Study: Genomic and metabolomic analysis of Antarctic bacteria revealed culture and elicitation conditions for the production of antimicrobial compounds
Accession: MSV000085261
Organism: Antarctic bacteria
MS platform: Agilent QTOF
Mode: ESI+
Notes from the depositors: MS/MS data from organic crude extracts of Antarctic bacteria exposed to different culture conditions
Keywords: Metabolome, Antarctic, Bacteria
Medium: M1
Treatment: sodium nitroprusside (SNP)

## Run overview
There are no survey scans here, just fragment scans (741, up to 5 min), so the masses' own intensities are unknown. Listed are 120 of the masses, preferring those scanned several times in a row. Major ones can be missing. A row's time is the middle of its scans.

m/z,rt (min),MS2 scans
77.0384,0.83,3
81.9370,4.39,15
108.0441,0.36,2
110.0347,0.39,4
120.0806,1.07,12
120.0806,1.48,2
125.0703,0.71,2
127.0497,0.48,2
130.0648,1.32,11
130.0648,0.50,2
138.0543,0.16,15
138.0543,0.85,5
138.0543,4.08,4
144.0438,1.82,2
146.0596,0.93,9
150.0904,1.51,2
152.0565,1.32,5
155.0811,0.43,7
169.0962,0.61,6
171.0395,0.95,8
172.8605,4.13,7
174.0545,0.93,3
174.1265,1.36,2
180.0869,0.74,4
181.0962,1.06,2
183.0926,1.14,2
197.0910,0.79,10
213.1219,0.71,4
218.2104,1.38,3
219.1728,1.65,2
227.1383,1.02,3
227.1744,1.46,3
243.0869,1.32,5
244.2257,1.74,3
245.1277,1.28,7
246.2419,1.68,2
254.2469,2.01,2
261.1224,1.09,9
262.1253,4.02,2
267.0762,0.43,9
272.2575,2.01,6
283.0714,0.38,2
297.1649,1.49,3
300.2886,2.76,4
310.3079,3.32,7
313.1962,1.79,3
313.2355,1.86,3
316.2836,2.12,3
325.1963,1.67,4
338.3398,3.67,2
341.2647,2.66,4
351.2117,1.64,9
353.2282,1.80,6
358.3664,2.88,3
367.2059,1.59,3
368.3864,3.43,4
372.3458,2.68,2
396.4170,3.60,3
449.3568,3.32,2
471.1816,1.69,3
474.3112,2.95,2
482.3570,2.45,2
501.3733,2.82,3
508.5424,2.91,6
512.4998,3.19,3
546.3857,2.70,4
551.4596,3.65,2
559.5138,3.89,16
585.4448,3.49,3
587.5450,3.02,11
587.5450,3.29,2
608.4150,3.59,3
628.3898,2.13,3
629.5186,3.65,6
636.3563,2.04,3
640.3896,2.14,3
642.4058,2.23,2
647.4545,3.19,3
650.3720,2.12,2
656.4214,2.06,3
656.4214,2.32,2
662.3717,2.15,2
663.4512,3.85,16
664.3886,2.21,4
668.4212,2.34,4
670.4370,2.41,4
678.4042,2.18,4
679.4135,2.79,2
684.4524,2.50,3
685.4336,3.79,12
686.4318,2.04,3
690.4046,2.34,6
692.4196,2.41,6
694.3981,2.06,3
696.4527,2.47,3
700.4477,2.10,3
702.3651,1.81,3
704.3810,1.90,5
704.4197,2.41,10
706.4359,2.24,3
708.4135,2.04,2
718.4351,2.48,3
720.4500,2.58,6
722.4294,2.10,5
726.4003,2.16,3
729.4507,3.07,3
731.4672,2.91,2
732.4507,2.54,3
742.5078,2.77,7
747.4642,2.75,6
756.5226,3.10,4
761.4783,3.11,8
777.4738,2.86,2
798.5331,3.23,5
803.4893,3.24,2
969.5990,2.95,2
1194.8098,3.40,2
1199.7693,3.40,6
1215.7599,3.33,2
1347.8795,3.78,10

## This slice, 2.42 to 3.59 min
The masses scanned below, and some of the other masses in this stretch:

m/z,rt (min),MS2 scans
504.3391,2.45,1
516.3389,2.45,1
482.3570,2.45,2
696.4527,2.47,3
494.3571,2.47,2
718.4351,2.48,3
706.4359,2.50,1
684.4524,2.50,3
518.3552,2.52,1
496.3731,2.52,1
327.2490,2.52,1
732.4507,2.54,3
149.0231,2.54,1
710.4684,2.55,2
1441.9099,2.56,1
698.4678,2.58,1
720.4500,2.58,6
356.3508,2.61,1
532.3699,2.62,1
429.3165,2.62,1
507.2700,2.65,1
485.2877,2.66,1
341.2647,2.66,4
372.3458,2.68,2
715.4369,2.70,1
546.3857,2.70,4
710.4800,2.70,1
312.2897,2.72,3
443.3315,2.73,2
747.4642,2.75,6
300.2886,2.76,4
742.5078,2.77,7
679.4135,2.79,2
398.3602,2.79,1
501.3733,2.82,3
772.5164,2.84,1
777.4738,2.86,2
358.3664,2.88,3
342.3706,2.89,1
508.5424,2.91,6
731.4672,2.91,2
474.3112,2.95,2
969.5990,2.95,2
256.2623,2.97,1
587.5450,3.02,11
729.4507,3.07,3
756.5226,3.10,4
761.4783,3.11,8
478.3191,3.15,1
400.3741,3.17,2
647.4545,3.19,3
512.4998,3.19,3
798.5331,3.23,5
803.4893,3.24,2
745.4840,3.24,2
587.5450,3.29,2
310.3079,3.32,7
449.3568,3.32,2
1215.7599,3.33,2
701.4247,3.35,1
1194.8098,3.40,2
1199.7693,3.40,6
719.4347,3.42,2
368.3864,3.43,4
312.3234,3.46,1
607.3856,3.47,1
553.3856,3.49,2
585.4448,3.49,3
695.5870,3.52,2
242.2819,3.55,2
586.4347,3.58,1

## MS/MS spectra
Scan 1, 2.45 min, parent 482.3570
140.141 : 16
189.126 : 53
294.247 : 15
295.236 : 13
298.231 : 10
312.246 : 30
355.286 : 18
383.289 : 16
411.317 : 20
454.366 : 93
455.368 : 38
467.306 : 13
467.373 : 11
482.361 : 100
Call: C26H48N3O5+; most likely C26H47N3O5 as [M+H]+. No structure assigned. A better scan would help confirm this.
Peaks:
189.126: C13H17O+
295.236: C17H31N2O2+
383.289: C21H39N2O4+ (loss of C5H9NO)
411.317: C23H43N2O4+ (loss of C3H5NO)
454.366: C25H48N3O4+ (loss of CO)
482.361: C26H48N3O5+ (precursor)

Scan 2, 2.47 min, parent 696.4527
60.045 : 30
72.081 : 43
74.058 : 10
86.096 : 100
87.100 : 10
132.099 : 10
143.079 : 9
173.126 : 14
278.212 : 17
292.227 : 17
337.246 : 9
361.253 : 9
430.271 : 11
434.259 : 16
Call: Best ion formula, uncertain: C35H62N5O9+. A better scan would help confirm this.
Peaks:
60.045: C2H6NO+
72.081: C4H10N+
86.096: C5H12N+
278.212: C17H28NO2+
292.227: C18H30NO2+
361.253: C26H33O+
434.259: C18H36N5O7+
Candidates for C35H61N5O9 [M+H]+, with the chance of each:
Stephensiolide J, CCCCCCCCC=CCCCC(=O)NC1C(=O)NC(CO)C(=O)NC(CO)C(=O)NC(C(C)C)C(=O)NC(C(C)CC)C(=O)OC1C (24%)
none of these (76%)

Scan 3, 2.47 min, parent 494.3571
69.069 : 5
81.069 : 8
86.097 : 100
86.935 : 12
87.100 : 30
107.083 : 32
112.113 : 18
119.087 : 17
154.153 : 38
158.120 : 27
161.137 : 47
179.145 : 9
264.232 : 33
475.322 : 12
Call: Best ion formula, uncertain: C27H48N3O5+. A better scan would help confirm this.

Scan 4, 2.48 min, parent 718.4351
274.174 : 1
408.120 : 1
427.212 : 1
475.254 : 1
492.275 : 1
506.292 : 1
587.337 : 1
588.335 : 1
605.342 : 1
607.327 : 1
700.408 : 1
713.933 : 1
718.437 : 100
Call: Best ion formula, uncertain: C35H61N5NaO9+. This ion alone may not settle the call.
Peaks:
427.212: C17H32N4NaO7+
587.337: C29H48N4NaO7+
718.437: C35H61N5NaO9+ (precursor)

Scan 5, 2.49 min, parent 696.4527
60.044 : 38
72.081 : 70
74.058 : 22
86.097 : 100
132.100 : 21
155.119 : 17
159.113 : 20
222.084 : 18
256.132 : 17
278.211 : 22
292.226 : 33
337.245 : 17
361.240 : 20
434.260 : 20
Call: Best ion formula, uncertain: C35H62N5O9+. A better scan would help confirm this.
Peaks:
60.044: C2H6NO+
72.081: C4H10N+
86.097: C5H12N+
155.119: C8H15N2O+
159.113: C7H15N2O2+
256.132: C16H18NO2+
278.211: C17H28NO2+
292.226: C18H30NO2+
Candidates for C35H61N5O9 [M+H]+, with the chance of each:
Stephensiolide J, CCCCCCCCC=CCCCC(=O)NC1C(=O)NC(CO)C(=O)NC(CO)C(=O)NC(C(C)C)C(=O)NC(C(C)CC)C(=O)OC1C (24%)
none of these (76%)

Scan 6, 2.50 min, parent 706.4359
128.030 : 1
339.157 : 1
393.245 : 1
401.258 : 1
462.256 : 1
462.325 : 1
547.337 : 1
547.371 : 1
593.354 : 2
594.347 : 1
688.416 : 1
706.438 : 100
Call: C34H61N5NaO9+; most likely C34H61N5O9 as [M+Na]+. No structure assigned. A better scan would help confirm this.
Candidates for C34H61N5O9 [M+Na]+, with the chance of each:
Stephensiolide K, CCCCCCCCCCCC(=O)NC1C(=O)NC(CO)C(=O)NC(CO)C(=O)NC(C(C)CC)C(=O)NC(C(C)CC)C(=O)OC1C (17%)
CCCCCCC1CC(=O)NC(CC(C)C)C(=O)NC(CO)C(=O)NC(C(C)O)C(=O)NC(CC(C)C)C(=O)NC(C(C)CC)C(=O)O1 (in silico) (3%)
none of these (80%)

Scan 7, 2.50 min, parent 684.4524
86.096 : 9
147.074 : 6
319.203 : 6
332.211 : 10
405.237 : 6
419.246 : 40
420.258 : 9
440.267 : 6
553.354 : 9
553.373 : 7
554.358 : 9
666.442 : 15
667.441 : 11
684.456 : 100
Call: Elutes with scan 6, and together they fit one molecule, C34H61N5O9, as [M+Na]+ there and [M+H]+ here. That would make the ion C34H62N5O9+.
Peaks:
86.096: C5H12N+
332.211: C22H26N3+
419.246: C18H35N4O7+
553.354: C28H49N4O7+
666.442: C34H60N5O8+ (loss of H2O)
684.456: C34H62N5O9+ (precursor)
Candidates for C34H61N5O9 [M+H]+, with the chance of each:
CCCCCCCCC1OC(=O)CN=C(O)C(C(C)O)N=C(O)C(CO)N=C(O)C(C(C)CC)N=C(O)C(CC(C)C)N(C)C(=O)C1C (38%)
Stephensiolide K, CCCCCCCCCCCC(=O)NC1C(=O)NC(CO)C(=O)NC(CO)C(=O)NC(C(C)CC)C(=O)NC(C(C)CC)C(=O)OC1C (12%)
CCCCCCCCCCC1OC(=O)CNC(=O)C(CO)NC(=O)C(CO)NC(=O)C(C(C)CC)NC(=O)C(CCC)N(C)C(=O)C1C (5%)
none of these (45%)

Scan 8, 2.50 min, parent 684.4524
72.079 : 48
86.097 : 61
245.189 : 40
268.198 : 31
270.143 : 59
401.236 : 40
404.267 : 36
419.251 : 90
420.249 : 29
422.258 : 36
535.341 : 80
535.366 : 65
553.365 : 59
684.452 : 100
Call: Appears at about the same time as scan 6, and together they fit one molecule, C34H61N5O9, as [M+Na]+ there and [M+H]+ here. The ion is then C34H62N5O9+.
Peaks:
72.079: C4H10N+
86.097: C5H12N+
245.189: C17H25O+
420.249: C22H34N3O5+
422.258: C17H36N5O7+
535.341: C29H47N2O7+
553.365: C33H49N2O5+
684.452: C34H62N5O9+ (precursor)
Candidates for C34H61N5O9 [M+H]+, with the chance of each:
Stephensiolide K, CCCCCCCCCCCC(=O)NC1C(=O)NC(CO)C(=O)NC(CO)C(=O)NC(C(C)CC)C(=O)NC(C(C)CC)C(=O)OC1C (12%)
none of these (88%)

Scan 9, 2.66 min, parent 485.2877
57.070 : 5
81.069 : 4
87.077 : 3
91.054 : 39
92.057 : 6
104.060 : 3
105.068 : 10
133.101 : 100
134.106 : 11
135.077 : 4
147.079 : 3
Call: Level 3: C29H40O6 | [M+H]+ | c1(CCC)ccc(C2OC(C(O)CO)C3OC(c4ccc(CCC)cc4)OC(CCC)C3O2)cc1 or isomer.
Peaks:
91.054: C7H7+
105.068: C8H9+
133.101: C10H13+
147.079: C10H11O+

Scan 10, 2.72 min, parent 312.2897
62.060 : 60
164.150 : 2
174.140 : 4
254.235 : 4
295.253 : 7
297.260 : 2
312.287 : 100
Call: Lipid: NAE 17:1 (C19H37NO2, [M+H]+).
Peaks:
62.060: C2H8NO+
312.287: C19H38NO2+ (precursor)

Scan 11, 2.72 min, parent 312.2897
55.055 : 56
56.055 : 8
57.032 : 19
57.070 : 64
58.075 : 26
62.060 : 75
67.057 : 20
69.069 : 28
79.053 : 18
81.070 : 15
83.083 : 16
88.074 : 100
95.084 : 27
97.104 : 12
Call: Fragments are those of a N-acylethanolamine. Mass fits NAE 17:1, C19H37NO2, as [M+H]+.
Peaks:
55.055: C4H7+
57.032: C3H5O+
57.070: C4H9+
62.060: C2H8NO+
69.069: C5H9+
79.053: C6H7+
81.070: C6H9+
88.074: C4H10NO+
95.084: C7H11+

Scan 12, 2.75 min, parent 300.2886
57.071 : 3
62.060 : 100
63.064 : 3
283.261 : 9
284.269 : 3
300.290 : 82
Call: C18H37NO2, seen as [M+H]+. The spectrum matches Palmitoylethanolamide, CCCCCCCCCCCCCCCC(=O)NCCO (MSI level 2). Chain isomers are possible.
Peaks:
57.071: C4H9+
62.060: C2H8NO+
283.261: C18H35O2+ (loss of NH3)
300.290: C18H38NO2+ (precursor)

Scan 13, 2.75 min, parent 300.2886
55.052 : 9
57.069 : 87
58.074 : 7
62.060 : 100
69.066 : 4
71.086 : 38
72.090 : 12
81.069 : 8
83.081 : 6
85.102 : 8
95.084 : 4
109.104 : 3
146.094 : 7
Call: Lipid: NAE 16:0 (C18H37NO2, [M+H]+).
Peaks:
57.069: C4H9+
62.060: C2H8NO+
71.086: C5H11+
81.069: C6H9+
85.102: C6H13+
95.084: C7H11+

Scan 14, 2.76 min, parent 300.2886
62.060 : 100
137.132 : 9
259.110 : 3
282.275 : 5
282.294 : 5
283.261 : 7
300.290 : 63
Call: N-acylethanolamine; NAE 16:0; C18H37NO2; [M+H]+.
Peaks:
62.060: C2H8NO+
137.132: C10H17+
283.261: C18H35O2+ (loss of NH3)
300.290: C18H38NO2+ (precursor)

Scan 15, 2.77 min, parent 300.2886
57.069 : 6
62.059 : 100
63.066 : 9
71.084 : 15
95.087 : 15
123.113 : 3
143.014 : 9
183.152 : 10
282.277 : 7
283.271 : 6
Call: Level 3: NAE 16:0 | C18H37NO2 | [M+H]+.
Peaks:
57.069: C4H9+
62.059: C2H8NO+
71.084: C5H11+
282.277: C18H36NO+ (loss of H2O)

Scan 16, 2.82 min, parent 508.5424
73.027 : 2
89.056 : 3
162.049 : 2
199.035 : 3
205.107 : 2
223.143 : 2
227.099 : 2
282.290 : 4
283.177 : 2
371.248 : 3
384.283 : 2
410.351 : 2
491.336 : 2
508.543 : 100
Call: Best ion formula, uncertain: C34H70NO+. A better scan would help confirm this.

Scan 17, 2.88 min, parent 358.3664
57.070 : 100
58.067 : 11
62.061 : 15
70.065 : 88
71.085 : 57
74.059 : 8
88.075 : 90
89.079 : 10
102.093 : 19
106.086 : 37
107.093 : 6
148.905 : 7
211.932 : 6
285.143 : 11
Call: The ion is C22H48NO2+.
Peaks:
57.070: C4H9+
71.085: C5H11+

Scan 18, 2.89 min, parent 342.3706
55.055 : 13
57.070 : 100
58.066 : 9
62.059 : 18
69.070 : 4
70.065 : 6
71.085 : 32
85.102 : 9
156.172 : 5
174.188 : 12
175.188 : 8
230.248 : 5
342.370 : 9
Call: C22H48NO+; most likely C22H47NO as [M+H]+. No structure assigned.
Peaks:
55.055: C4H7+
57.070: C4H9+
58.066: C3H8N+
62.059: C2H8NO+
69.070: C5H9+
70.065: C4H8N+
71.085: C5H11+
85.102: C6H13+
230.248: C14H32NO+
342.370: C22H48NO+ (precursor)
Candidates for C22H47NO [M+H]+, with the chance of each:
CCCCCCCCCCCCN(CCO)CCCCCCCC (in silico) (11%)
none of these (89%)

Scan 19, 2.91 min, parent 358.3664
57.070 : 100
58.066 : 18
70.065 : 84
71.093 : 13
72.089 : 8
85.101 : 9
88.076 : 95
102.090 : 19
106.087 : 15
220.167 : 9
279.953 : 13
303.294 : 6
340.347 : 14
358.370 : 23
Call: The ion is C22H48NO2+.
Peaks:
57.070: C4H9+
85.101: C6H13+
358.370: C22H48NO2+ (precursor)

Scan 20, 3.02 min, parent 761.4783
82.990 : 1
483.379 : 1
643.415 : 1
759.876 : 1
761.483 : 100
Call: The ion is C41H70NaO11+. This ion alone may not settle the call.

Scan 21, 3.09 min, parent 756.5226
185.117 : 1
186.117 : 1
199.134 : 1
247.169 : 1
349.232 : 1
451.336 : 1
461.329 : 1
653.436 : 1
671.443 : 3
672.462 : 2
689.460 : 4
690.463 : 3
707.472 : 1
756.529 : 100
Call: The ion is C41H74NO11+.
Peaks:
185.117: C10H17O3+
199.134: C11H19O3+
247.169: C16H23O2+
461.329: C28H45O5+
653.436: C40H61O7+
671.443: C40H63O8+
672.462: C36H66NO10+ (loss of C5H8O)
689.460: C40H65O9+
707.472: C40H67O10+
756.529: C41H74NO11+ (precursor)

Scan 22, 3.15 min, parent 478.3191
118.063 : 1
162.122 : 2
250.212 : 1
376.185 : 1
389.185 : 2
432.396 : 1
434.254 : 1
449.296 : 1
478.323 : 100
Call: The ion is C33H40N3+. A better scan would help confirm this.

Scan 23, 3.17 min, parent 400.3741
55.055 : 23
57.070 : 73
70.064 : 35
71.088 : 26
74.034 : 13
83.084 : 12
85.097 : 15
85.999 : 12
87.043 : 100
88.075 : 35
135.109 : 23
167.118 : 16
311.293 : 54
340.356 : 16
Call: The ion is C24H50NO3+. A better scan would help confirm this.
Peaks:
55.055: C4H7+
57.070: C4H9+
70.064: C4H8N+
83.084: C6H11+
87.043: C4H7O2+
88.075: C4H10NO+
311.293: C20H39O2+ (loss of C4H11NO)
340.356: C22H46NO+ (loss of C2H4O2)
Candidates for C24H49NO3 [M+H]+, with the chance of each:
2-[2-hydroxyethyl(octadecyl)amino]ethyl acetate, CCCCCCCCCCCCCCCCCCN(CCO)CCOC(C)=O (36%)
none of these (64%)

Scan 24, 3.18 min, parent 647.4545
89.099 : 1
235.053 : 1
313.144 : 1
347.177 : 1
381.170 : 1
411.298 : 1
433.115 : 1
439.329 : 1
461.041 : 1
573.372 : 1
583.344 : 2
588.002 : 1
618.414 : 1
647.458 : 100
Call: The ion is C42H64O3P+. A better scan would help confirm this.

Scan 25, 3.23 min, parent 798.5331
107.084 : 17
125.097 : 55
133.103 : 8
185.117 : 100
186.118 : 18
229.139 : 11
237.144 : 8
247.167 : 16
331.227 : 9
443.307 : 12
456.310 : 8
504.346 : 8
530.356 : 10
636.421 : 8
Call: Best ion formula, uncertain: C43H76NO12+.
Peaks:
107.084: C8H11+
185.117: C10H17O3+
247.167: C16H23O2+
331.227: C21H31O3+
530.356: C24H52NO11+

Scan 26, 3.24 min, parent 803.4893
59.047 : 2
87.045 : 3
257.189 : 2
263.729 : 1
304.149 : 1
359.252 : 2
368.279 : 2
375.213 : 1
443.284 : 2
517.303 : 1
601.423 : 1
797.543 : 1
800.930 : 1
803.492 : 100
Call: [M+Na]+ of C43H72O12; a weak lead is COC(=O)C(C)C1OC(CC2CC(OC)C(C)C3(O2)OC(C)(C2CCC(C)(C4OC(C5OC(O)(COC(C)=O)C(C)CC5C)CC4C)O2)CC3C)CCC1C or something close to it. This ion alone may not settle the call.
Peaks:
59.047: C3H7O+
87.045: C4H7O2+
359.252: C21H36NaO3+
443.284: C20H43O10+
517.303: C26H45O10+
803.492: C43H72NaO12+ (precursor)

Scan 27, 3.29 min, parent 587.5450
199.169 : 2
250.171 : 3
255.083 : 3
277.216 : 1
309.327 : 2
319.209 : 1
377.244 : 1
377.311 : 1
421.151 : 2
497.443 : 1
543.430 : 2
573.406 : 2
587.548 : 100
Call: The ion is C36H72N2NaO2+. This ion alone may not settle the call.

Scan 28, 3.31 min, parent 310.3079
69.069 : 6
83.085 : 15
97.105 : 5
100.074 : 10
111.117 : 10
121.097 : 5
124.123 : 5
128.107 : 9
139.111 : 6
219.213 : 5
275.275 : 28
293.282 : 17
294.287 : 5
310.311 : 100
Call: Likely the lipid FA 20:1 amide (C20H39NO, [M+H]+).
Peaks:
69.069: C5H9+
83.085: C6H11+
100.074: C5H10NO+
111.117: C8H15+
128.107: C7H14NO+
139.111: C9H15O+
275.275: C20H35+ (loss of H2O + NH3)
293.282: C20H37O+ (loss of NH3)
310.311: C20H40NO+ (precursor)

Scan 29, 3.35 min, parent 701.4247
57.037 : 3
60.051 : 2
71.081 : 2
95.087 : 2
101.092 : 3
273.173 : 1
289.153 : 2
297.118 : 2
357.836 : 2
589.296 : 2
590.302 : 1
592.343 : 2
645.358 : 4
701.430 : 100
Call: Precursor loses C4H8 to 645.358. No formula scored well. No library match.

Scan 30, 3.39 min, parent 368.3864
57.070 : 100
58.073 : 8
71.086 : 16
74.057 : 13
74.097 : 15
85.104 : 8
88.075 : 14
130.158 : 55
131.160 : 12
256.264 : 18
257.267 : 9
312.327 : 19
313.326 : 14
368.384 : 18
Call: C24H50NO+; most likely C24H49NO as [M+H]+. No structure assigned. A better scan would help confirm this.
Peaks:
57.070: C4H9+
71.086: C5H11+
74.097: C4H12N+
88.075: C4H10NO+
130.158: C8H20N+
256.264: C16H34NO+
312.327: C20H42NO+ (loss of C4H8)
368.384: C24H50NO+ (precursor)
Candidates for C24H49NO [M+H]+, with the chance of each:
N,N-dibutylhexadecanamide, CCCCCCCCCCCCCCCC(=O)N(CCCC)CCCC (45%)
none of these (55%)

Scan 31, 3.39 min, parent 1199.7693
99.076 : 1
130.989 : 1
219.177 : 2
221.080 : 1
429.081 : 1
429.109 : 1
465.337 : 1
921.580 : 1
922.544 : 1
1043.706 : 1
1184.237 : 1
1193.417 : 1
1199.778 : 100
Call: Best ion formula, uncertain: C73H108NaO12+. A better scan would help confirm this.

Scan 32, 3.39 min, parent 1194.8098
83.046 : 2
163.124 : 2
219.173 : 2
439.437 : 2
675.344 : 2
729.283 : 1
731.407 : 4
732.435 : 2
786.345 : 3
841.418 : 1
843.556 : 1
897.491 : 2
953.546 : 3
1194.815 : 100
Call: Best ion formula, uncertain: C73H112NO12+. This ion alone may not settle the call.
Peaks:
219.173: C15H23O+
675.344: C40H51O9+
729.283: C41H45O12+
731.407: C44H59O9+
732.435: C40H62NO11+
786.345: C44H52NO12+
841.418: C49H61O12+
953.546: C57H77O12+
1194.815: C73H112NO12+ (precursor)

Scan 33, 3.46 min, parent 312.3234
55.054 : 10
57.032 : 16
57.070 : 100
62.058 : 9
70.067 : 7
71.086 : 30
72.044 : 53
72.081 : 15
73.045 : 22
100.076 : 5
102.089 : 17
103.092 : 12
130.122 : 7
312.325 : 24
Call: C20H42NO+; most likely C20H41NO as [M+H]+. No structure assigned.
Peaks:
55.054: C4H7+
57.032: C3H5O+
57.070: C4H9+
70.067: C4H8N+
71.086: C5H11+
72.044: C3H6NO+
72.081: C4H10N+
100.076: C5H10NO+
130.122: C7H16NO+
312.325: C20H42NO+ (precursor)

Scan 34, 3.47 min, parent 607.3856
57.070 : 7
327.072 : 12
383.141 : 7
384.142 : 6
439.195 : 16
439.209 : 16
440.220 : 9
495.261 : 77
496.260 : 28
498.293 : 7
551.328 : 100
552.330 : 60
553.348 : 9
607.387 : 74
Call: C38H56O4P+; most likely C38H55O4P as [M+H]+. No structure assigned. Likely class: Organic phosphoric acids and derivatives. A better scan would help confirm this.
Peaks:
57.070: C4H9+
383.141: C22H24O4P+
495.261: C30H40O4P+
551.328: C34H48O4P+ (loss of C4H8)
607.387: C38H56O4P+ (precursor)
Candidates for C38H55O4P [M+H]+, with the chance of each:
CC(C)(C)c1ccc(OP(=O)(Oc2ccc(C(C)(C)C)cc2C(C)(C)C)Oc2ccc(C(C)(C)C)cc2C(C)(C)C)cc1 (in silico) (14%)
none of these (86%)

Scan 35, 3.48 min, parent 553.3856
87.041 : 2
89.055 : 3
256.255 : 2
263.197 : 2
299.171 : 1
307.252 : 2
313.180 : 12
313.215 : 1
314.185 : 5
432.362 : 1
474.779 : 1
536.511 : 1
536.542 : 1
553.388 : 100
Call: [M+Na]+ of C33H54O5; a weak lead is vitamin e succinate, Cc1c(C)c2c(c(C)c1OC(=O)CCC(=O)O)CCC(C)(CCCC(C)CCCC(C)CCCC(C)C)O2 or something close to it. A better scan would help confirm this.
Peaks:
313.180: C20H25O3+
553.388: C33H54NaO5+ (precursor)

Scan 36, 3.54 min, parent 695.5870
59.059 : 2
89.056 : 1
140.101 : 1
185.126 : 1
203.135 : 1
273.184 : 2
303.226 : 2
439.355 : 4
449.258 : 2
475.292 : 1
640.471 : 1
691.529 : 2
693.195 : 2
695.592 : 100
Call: Low-mass fragments fit 59.059 C2H7N2+. No formula scored well. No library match.

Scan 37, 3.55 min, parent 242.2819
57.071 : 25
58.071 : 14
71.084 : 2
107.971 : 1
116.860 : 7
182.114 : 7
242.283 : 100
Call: The ion is C16H36N+. A better scan would help confirm this.

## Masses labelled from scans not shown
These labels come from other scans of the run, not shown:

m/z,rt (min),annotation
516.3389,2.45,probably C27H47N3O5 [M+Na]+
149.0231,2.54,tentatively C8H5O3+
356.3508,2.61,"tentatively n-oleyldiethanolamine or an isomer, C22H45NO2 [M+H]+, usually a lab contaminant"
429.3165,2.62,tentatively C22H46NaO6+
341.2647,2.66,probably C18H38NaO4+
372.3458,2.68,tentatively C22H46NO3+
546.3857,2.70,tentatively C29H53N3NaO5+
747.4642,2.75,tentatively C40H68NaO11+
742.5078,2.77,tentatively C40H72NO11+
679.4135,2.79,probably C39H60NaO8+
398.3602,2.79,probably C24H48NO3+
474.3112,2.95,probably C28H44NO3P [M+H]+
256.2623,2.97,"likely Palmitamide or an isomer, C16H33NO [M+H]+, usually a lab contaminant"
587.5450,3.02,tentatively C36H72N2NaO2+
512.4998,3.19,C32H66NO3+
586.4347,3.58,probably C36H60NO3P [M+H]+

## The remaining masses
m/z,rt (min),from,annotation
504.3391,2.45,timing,probably [M+Na]+ of the molecule that gives 482.3570 (C26H47N3O5)
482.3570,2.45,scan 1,probably C26H47N3O5 [M+H]+
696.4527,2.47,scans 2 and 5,tentatively C35H62N5O9+
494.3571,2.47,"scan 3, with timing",probably [M+H]+ of the molecule that gives 516.3389 (C27H47N3O5)
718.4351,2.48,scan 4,tentatively C35H61N5NaO9+
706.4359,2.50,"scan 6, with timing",probably [M+Na]+ of the molecule that gives 684.4524 (C34H61N5O9)
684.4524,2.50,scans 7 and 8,probably C34H61N5O9 [M+H]+
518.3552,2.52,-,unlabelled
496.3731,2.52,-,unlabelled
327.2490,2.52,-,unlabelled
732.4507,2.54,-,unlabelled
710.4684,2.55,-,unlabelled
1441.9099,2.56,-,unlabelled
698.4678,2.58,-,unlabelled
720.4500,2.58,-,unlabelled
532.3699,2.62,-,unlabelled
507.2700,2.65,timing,probably [M+Na]+ of the molecule that gives 485.2877 (C29H40O6)
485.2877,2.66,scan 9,"tentatively CCCc1ccc(C2OC(C(O)CO)C3OC(c4ccc(CCC)cc4)OC(CCC)C3O2)cc1 or an isomer, C29H40O6 [M+H]+"
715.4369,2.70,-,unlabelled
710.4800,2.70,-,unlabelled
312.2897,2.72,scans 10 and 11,"NAE 17:1, C19H37NO2 [M+H]+"
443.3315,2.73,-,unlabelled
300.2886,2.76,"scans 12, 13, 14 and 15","putatively Palmitoylethanolamide or an isomer, C18H37NO2 [M+H]+"
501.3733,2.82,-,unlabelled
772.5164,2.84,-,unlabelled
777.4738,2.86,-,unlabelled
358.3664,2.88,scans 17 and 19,C22H48NO2+
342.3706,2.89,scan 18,probably C22H47NO [M+H]+
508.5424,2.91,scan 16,tentatively C34H70NO+
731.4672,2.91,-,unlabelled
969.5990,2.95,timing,probably [2M+Na]+ of the molecule that gives 474.3112 (C28H44NO3P)
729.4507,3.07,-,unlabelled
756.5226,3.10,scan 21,C41H74NO11+
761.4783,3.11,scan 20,probably C41H70NaO11+
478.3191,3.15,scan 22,probably C33H40N3+
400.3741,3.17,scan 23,probably C24H50NO3+
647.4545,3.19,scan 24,probably C42H64O3P+
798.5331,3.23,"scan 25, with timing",probably [M+NH4]+ of the molecule that gives 803.4893 (C43H72O12)
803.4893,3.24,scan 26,"tentatively COC(=O)C(C)C1OC(CC2CC(OC)C(C)C3(O2)OC(C)(C2CCC(C)(C4OC(C5OC(O)(COC(C)=O)C(C)CC5C)CC4C)O2)CC3C)CCC1C or an isomer, C43H72O12 [M+Na]+"
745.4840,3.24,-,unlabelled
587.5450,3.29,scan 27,probably C36H72N2NaO2+
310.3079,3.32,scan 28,"likely FA 20:1 amide, C20H39NO [M+H]+"
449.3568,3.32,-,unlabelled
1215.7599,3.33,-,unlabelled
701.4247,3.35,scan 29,unlabelled
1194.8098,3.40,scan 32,tentatively C73H112NO12+
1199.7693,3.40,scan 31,tentatively C73H108NaO12+
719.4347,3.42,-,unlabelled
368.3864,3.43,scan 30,probably C24H49NO [M+H]+
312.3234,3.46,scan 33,probably C20H41NO [M+H]+
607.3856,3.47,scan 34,probably C38H55O4P [M+H]+
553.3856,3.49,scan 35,"tentatively vitamin e succinate or an isomer, C33H54O5 [M+Na]+"
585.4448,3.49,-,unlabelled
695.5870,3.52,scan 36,unlabelled
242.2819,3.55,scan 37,probably C16H36N+

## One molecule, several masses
- At 2.45 min, 2 masses probably come from one molecule, C27H47N3O5: 516.3389 [M+Na]+ and 494.3571 [M+H]+.
- At 2.45 min, 2 masses probably come from one molecule, C26H47N3O5: 482.3570 [M+H]+ and 504.3391 [M+Na]+.
- At 2.50 min, 2 masses probably come from one molecule, C34H61N5O9: 684.4524 [M+H]+ and 706.4359 [M+Na]+.
- At 2.66 min, 2 masses probably come from one molecule, tentatively CCCc1ccc(C2OC(C(O)CO)C3OC(c4ccc(CCC)cc4)OC(CCC)C3O2)cc1 or an isomer (C29H40O6): 485.2877 [M+H]+ and 507.2700 [M+Na]+.
- At 2.95 min, 2 masses probably come from one molecule, C28H44NO3P: 474.3112 [M+H]+ and 969.5990 [2M+Na]+.
- At 3.24 min, 2 masses probably come from one molecule, tentatively COC(=O)C(C)C1OC(CC2CC(OC)C(C)C3(O2)OC(C)(C2CCC(C)(C4OC(C5OC(O)(COC(C)=O)C(C)CC5C)CC4C)O2)CC3C)CCC1C or an isomer (C43H72O12): 803.4893 [M+Na]+ and 798.5331 [M+NH4]+.